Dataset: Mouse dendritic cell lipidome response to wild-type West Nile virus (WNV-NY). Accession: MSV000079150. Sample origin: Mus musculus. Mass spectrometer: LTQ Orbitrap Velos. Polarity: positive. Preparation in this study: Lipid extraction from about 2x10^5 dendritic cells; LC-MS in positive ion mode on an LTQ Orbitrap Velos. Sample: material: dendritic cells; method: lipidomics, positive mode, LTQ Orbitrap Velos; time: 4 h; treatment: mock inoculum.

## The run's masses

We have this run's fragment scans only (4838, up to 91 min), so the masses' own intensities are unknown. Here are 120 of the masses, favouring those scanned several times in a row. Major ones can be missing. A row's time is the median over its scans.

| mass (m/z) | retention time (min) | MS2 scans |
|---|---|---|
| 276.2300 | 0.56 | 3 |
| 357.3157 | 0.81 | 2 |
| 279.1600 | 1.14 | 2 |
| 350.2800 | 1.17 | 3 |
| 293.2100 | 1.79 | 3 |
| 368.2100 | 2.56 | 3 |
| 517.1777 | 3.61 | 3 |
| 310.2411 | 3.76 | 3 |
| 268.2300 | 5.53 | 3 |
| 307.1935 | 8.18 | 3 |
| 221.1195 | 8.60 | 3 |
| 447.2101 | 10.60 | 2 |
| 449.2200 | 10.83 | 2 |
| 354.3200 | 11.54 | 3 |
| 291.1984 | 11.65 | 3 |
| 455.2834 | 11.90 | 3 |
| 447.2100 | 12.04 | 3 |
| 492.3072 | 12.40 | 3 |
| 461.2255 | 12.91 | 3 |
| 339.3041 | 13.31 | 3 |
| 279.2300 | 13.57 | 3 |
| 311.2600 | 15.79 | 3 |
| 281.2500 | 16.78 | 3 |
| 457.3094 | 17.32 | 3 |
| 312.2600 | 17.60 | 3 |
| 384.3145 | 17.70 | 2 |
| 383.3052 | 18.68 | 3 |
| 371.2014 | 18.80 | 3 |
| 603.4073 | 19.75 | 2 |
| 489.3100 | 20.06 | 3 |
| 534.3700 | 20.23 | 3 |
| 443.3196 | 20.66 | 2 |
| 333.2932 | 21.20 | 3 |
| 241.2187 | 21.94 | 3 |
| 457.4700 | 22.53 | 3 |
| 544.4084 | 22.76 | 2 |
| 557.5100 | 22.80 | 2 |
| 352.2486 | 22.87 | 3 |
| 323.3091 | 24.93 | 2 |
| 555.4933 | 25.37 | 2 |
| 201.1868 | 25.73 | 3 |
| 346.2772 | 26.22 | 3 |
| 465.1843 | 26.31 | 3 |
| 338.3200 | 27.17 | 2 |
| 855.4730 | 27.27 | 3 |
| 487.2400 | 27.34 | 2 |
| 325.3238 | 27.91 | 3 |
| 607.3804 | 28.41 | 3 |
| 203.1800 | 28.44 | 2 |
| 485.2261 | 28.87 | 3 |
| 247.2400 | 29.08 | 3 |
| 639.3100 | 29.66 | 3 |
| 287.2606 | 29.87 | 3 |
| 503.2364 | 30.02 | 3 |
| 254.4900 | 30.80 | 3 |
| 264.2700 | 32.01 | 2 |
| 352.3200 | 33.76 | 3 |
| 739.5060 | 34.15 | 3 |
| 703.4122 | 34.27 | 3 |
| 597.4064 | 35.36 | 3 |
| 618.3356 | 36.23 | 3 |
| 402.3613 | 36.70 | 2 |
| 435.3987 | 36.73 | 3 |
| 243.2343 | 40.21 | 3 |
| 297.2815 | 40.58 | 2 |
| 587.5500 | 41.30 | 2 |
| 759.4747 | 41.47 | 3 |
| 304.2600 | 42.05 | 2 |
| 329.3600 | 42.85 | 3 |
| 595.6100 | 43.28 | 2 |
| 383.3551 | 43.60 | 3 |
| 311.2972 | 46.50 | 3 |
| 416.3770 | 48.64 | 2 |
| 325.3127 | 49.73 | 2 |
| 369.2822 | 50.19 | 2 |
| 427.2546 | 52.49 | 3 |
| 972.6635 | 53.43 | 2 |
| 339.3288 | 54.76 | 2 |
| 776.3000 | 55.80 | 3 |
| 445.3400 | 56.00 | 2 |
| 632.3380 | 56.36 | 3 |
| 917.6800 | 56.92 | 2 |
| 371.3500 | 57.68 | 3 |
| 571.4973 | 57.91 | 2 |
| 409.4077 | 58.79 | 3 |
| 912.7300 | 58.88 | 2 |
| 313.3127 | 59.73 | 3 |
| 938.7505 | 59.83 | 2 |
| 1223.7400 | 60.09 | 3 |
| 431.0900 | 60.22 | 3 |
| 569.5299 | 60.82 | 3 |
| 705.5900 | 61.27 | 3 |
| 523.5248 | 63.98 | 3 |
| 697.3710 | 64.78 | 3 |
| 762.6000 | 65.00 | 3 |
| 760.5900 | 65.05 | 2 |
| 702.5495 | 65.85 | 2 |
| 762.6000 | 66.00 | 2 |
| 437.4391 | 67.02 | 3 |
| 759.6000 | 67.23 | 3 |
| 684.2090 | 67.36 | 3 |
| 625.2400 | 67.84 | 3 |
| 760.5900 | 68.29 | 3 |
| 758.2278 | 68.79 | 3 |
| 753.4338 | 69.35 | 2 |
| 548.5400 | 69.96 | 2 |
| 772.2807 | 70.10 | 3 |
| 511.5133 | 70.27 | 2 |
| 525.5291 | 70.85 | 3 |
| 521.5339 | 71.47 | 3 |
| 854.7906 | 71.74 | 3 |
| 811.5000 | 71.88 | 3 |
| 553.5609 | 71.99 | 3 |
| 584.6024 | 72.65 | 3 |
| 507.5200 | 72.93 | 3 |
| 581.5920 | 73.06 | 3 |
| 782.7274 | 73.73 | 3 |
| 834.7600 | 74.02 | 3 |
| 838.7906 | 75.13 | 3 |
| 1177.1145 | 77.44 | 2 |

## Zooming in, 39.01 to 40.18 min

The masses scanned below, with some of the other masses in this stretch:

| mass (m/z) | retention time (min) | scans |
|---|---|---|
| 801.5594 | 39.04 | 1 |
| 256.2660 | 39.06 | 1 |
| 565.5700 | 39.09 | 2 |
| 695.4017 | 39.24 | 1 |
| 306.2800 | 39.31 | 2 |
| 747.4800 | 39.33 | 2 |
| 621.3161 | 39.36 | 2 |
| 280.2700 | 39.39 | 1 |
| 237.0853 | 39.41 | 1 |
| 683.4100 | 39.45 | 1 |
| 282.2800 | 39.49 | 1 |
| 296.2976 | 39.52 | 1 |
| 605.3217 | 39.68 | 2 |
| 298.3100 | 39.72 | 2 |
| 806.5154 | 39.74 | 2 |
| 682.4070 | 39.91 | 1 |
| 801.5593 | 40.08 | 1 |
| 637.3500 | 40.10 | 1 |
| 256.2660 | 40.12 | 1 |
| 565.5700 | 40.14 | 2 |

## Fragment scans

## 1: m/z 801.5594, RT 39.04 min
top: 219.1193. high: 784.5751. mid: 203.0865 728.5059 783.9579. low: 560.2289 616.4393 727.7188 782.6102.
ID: C48H73N4O6+; most likely C48H69N3O6 as [M+NH4]+. No structure assigned. This ion alone may not settle the call.
Peaks: m/z 203.0865 C16H11+; m/z 219.1193 C17H15+; m/z 728.5059 C45H66N3O5+ loss of C3H7NO

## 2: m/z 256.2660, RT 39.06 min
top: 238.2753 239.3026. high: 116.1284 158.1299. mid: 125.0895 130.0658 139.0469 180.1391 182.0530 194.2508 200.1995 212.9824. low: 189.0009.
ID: No confident match or formula.

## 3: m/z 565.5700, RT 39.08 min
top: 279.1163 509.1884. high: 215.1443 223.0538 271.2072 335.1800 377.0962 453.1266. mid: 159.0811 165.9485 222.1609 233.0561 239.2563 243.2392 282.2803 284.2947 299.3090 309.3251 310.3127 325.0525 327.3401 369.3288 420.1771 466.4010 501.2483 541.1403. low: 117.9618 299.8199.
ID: Tentative composition C36H73N2O2+.

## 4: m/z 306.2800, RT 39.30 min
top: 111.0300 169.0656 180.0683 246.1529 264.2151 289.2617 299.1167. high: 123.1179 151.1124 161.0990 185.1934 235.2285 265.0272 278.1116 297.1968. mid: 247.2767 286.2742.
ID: Losses from the precursor: HF to 286.2742. Low-mass fragments fit 123.1179 C9H15+.

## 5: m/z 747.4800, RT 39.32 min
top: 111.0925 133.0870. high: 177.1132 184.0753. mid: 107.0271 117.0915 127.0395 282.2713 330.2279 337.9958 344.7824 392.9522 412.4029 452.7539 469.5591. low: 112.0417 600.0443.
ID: Low-mass fragments fit 133.0870 C6H13O3+, 111.0925 C6H11N2+.

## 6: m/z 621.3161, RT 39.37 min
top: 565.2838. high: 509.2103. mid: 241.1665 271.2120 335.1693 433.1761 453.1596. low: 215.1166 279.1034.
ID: Composition C33H51O7P2+; not identified further. This scan alone may not settle the call.

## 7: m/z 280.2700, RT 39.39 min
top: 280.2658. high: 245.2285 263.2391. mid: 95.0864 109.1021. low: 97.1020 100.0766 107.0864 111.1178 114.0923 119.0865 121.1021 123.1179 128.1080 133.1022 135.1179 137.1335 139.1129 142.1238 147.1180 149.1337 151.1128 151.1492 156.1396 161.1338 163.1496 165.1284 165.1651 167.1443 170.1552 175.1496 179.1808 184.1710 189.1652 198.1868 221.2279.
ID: Unknown.

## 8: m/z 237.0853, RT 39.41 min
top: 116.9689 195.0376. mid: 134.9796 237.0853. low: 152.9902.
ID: Likely calcium adduct ion: CaC8H21O3S+.

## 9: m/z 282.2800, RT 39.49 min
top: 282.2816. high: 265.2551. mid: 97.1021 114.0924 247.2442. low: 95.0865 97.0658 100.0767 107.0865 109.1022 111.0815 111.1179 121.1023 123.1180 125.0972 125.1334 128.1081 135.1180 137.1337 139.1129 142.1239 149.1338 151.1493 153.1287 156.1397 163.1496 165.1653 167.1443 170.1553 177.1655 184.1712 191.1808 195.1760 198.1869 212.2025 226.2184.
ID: A weak lead: FA 18:1 amide, C18H35NO, [M+H]+.
Peaks: m/z 95.0865 C7H11+; m/z 97.0658 C6H9O+; m/z 97.1021 C7H13+; m/z 100.0767 C5H10NO+; m/z 107.0865 C8H11+; m/z 109.1022 C8H13+; m/z 111.0815 C7H11O+; m/z 111.1179 C8H15+; m/z 114.0924 C6H12NO+; m/z 121.1023 C9H13+; m/z 123.1180 C9H15+; m/z 125.0972 C8H13O+; m/z 125.1334 C9H17+; m/z 128.1081 C7H14NO+; m/z 135.1180 C10H15+; m/z 137.1337 C10H17+; m/z 139.1129 C9H15O+; m/z 142.1239 C8H16NO+; m/z 149.1338 C11H17+; m/z 151.1493 C11H19+; m/z 153.1287 C10H17O+; m/z 156.1397 C9H18NO+; m/z 165.1653 C12H21+; m/z 167.1443 C11H19O+; m/z 170.1553 C10H20NO+; m/z 184.1712 C11H22NO+ loss of C7H14; m/z 195.1760 C13H23O+ loss of C5H13N; m/z 198.1869 C12H24NO+ loss of C6H12; m/z 212.2025 C13H26NO+ loss of C5H10; m/z 226.2184 C14H28NO+ loss of C4H8; m/z 247.2442 C18H31+ loss of H2O + NH3; m/z 265.2551 C18H33O+ loss of NH3; m/z 282.2816 C18H36NO+ (precursor)

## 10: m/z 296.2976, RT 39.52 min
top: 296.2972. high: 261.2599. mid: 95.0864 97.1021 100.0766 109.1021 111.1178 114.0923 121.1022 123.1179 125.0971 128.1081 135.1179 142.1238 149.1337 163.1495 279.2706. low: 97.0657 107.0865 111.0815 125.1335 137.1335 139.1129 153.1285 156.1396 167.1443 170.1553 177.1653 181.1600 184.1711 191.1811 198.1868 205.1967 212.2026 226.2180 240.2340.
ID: A weak lead: FA 19:1 amide, C19H37NO, [M+H]+.
Peaks: m/z 95.0864 C7H11+; m/z 97.0657 C6H9O+; m/z 97.1021 C7H13+; m/z 100.0766 C5H10NO+; m/z 107.0865 C8H11+; m/z 109.1021 C8H13+; m/z 111.0815 C7H11O+; m/z 111.1178 C8H15+; m/z 114.0923 C6H12NO+; m/z 121.1022 C9H13+; m/z 123.1179 C9H15+; m/z 125.0971 C8H13O+; m/z 125.1335 C9H17+; m/z 128.1081 C7H14NO+; m/z 135.1179 C10H15+; m/z 137.1335 C10H17+; m/z 139.1129 C9H15O+; m/z 142.1238 C8H16NO+; m/z 149.1337 C11H17+; m/z 153.1285 C10H17O+; m/z 156.1396 C9H18NO+; m/z 167.1443 C11H19O+; m/z 170.1553 C10H20NO+; m/z 181.1600 C12H21O+; m/z 184.1711 C11H22NO+; m/z 198.1868 C12H24NO+ loss of C7H14; m/z 212.2026 C13H26NO+ loss of C6H12; m/z 226.2180 C14H28NO+ loss of C5H10; m/z 240.2340 C15H30NO+ loss of C4H8; m/z 261.2599 C19H33+ loss of H2O + NH3; m/z 279.2706 C19H35O+ loss of NH3; m/z 296.2972 C19H38NO+ (precursor)

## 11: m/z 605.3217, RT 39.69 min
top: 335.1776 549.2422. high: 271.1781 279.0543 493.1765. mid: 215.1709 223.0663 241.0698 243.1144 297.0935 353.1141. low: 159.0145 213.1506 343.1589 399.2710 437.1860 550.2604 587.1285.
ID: Composition C33H51O6P2+; not identified further. This scan alone may not settle the call.

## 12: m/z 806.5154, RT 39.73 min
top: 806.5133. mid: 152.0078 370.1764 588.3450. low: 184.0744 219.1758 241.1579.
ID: Tentatively CC(C)Cc1cc(Cn2c(=O)n(Cc3cc(CC(C)C)c(O)c(C(C)(C)C)c3)c(=O)n(Cc3cc(CC(C)C)c(O)c(C(C)(C)C)c3)c2=O)cc(C(C)(C)C)c1O or a related isomer (C48H69N3O6, [M+Na]+).
Peaks: m/z 152.0078 C3H3N3NaO3+; m/z 219.1758 C15H23O+; m/z 241.1579 C15H22NaO+; m/z 370.1764 C18H25N3NaO4+; m/z 588.3450 C33H47N3NaO5+; m/z 806.5133 C48H69N3NaO6+ (precursor)

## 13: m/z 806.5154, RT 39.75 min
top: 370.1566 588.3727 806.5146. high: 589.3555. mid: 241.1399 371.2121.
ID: C48H69N3NaO6+; most likely C48H69N3O6 as [M+Na]+. No structure assigned. Likely class: Benzene and substituted derivatives. This scan alone may not settle the call.
Peaks: m/z 371.2121 C23H28N2NaO+; m/z 806.5146 C48H69N3NaO6+ (precursor)

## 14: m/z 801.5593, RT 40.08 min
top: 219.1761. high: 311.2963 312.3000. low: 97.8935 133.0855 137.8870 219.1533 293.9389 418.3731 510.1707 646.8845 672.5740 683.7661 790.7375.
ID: C48H73N4O6+; most likely C48H69N3O6 as [M+NH4]+. No structure assigned. Likely class: Benzene and substituted derivatives. This ion alone may not settle the call.
Peaks: m/z 219.1761 C15H23O+; m/z 311.2963 C20H39O2+

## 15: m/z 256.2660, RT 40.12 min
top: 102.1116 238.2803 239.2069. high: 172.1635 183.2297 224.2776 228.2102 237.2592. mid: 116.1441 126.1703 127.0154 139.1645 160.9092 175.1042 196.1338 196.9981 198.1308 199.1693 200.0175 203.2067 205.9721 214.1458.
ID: Tentative composition C16H34NO+. This scan alone may not settle the call. Much of the strong signal is not assigned to this ion.

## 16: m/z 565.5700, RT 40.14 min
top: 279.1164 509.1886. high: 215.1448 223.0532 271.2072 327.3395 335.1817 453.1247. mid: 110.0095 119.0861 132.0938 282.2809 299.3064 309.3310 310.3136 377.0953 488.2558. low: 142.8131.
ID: Tentative composition C36H73N2O2+.

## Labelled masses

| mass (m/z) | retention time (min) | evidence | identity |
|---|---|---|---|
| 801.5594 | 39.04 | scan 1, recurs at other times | probably C48H69N3O6 [M+NH4]+ (perhaps background, or a peak's tail) |
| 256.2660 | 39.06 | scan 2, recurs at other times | unknown (perhaps background, or a peak's tail) |
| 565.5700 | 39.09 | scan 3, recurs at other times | tentatively C36H73N2O2+ (perhaps background, or a peak's tail) |
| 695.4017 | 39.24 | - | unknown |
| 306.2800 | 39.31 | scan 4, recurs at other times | unknown (perhaps background, or a peak's tail) |
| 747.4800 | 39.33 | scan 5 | unknown |
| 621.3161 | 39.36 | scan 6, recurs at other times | probably C33H51O7P2+ (perhaps background, or a peak's tail) |
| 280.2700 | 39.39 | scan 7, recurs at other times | unknown (perhaps background, or a peak's tail) |
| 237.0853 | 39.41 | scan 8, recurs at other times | probably a calcium adduct ion (perhaps background, or a peak's tail) |
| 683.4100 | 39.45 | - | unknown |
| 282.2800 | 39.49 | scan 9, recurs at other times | tentatively FA 18:1 amide, C18H35NO [M+H]+, usually a lab contaminant (perhaps background, or a peak's tail) |
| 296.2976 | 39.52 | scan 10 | tentatively FA 19:1 amide, C19H37NO [M+H]+, usually a lab contaminant |
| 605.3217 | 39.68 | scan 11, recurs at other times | probably C33H51O6P2+ (perhaps background, or a peak's tail) |
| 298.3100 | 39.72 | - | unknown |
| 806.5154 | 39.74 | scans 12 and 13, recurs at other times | tentatively CC(C)Cc1cc(Cn2c(=O)n(Cc3cc(CC(C)C)c(O)c(C(C)(C)C)c3)c(=O)n(Cc3cc(CC(C)C)c(O)c(C(C)(C)C)c3)c2=O)cc(C(C)(C)C)c1O or an isomer, C48H69N3O6 [M+Na]+, usually a lab contaminant (perhaps background, or a peak's tail) |
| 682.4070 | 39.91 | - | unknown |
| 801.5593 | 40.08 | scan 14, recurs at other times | probably C48H69N3O6 [M+NH4]+ (perhaps background, or a peak's tail) |
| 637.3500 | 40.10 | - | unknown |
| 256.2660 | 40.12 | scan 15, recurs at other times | tentatively C16H34NO+ (the spectrum may be mixed) (perhaps background, or a peak's tail) |
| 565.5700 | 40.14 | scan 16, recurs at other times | tentatively C36H73N2O2+ (perhaps background, or a peak's tail) |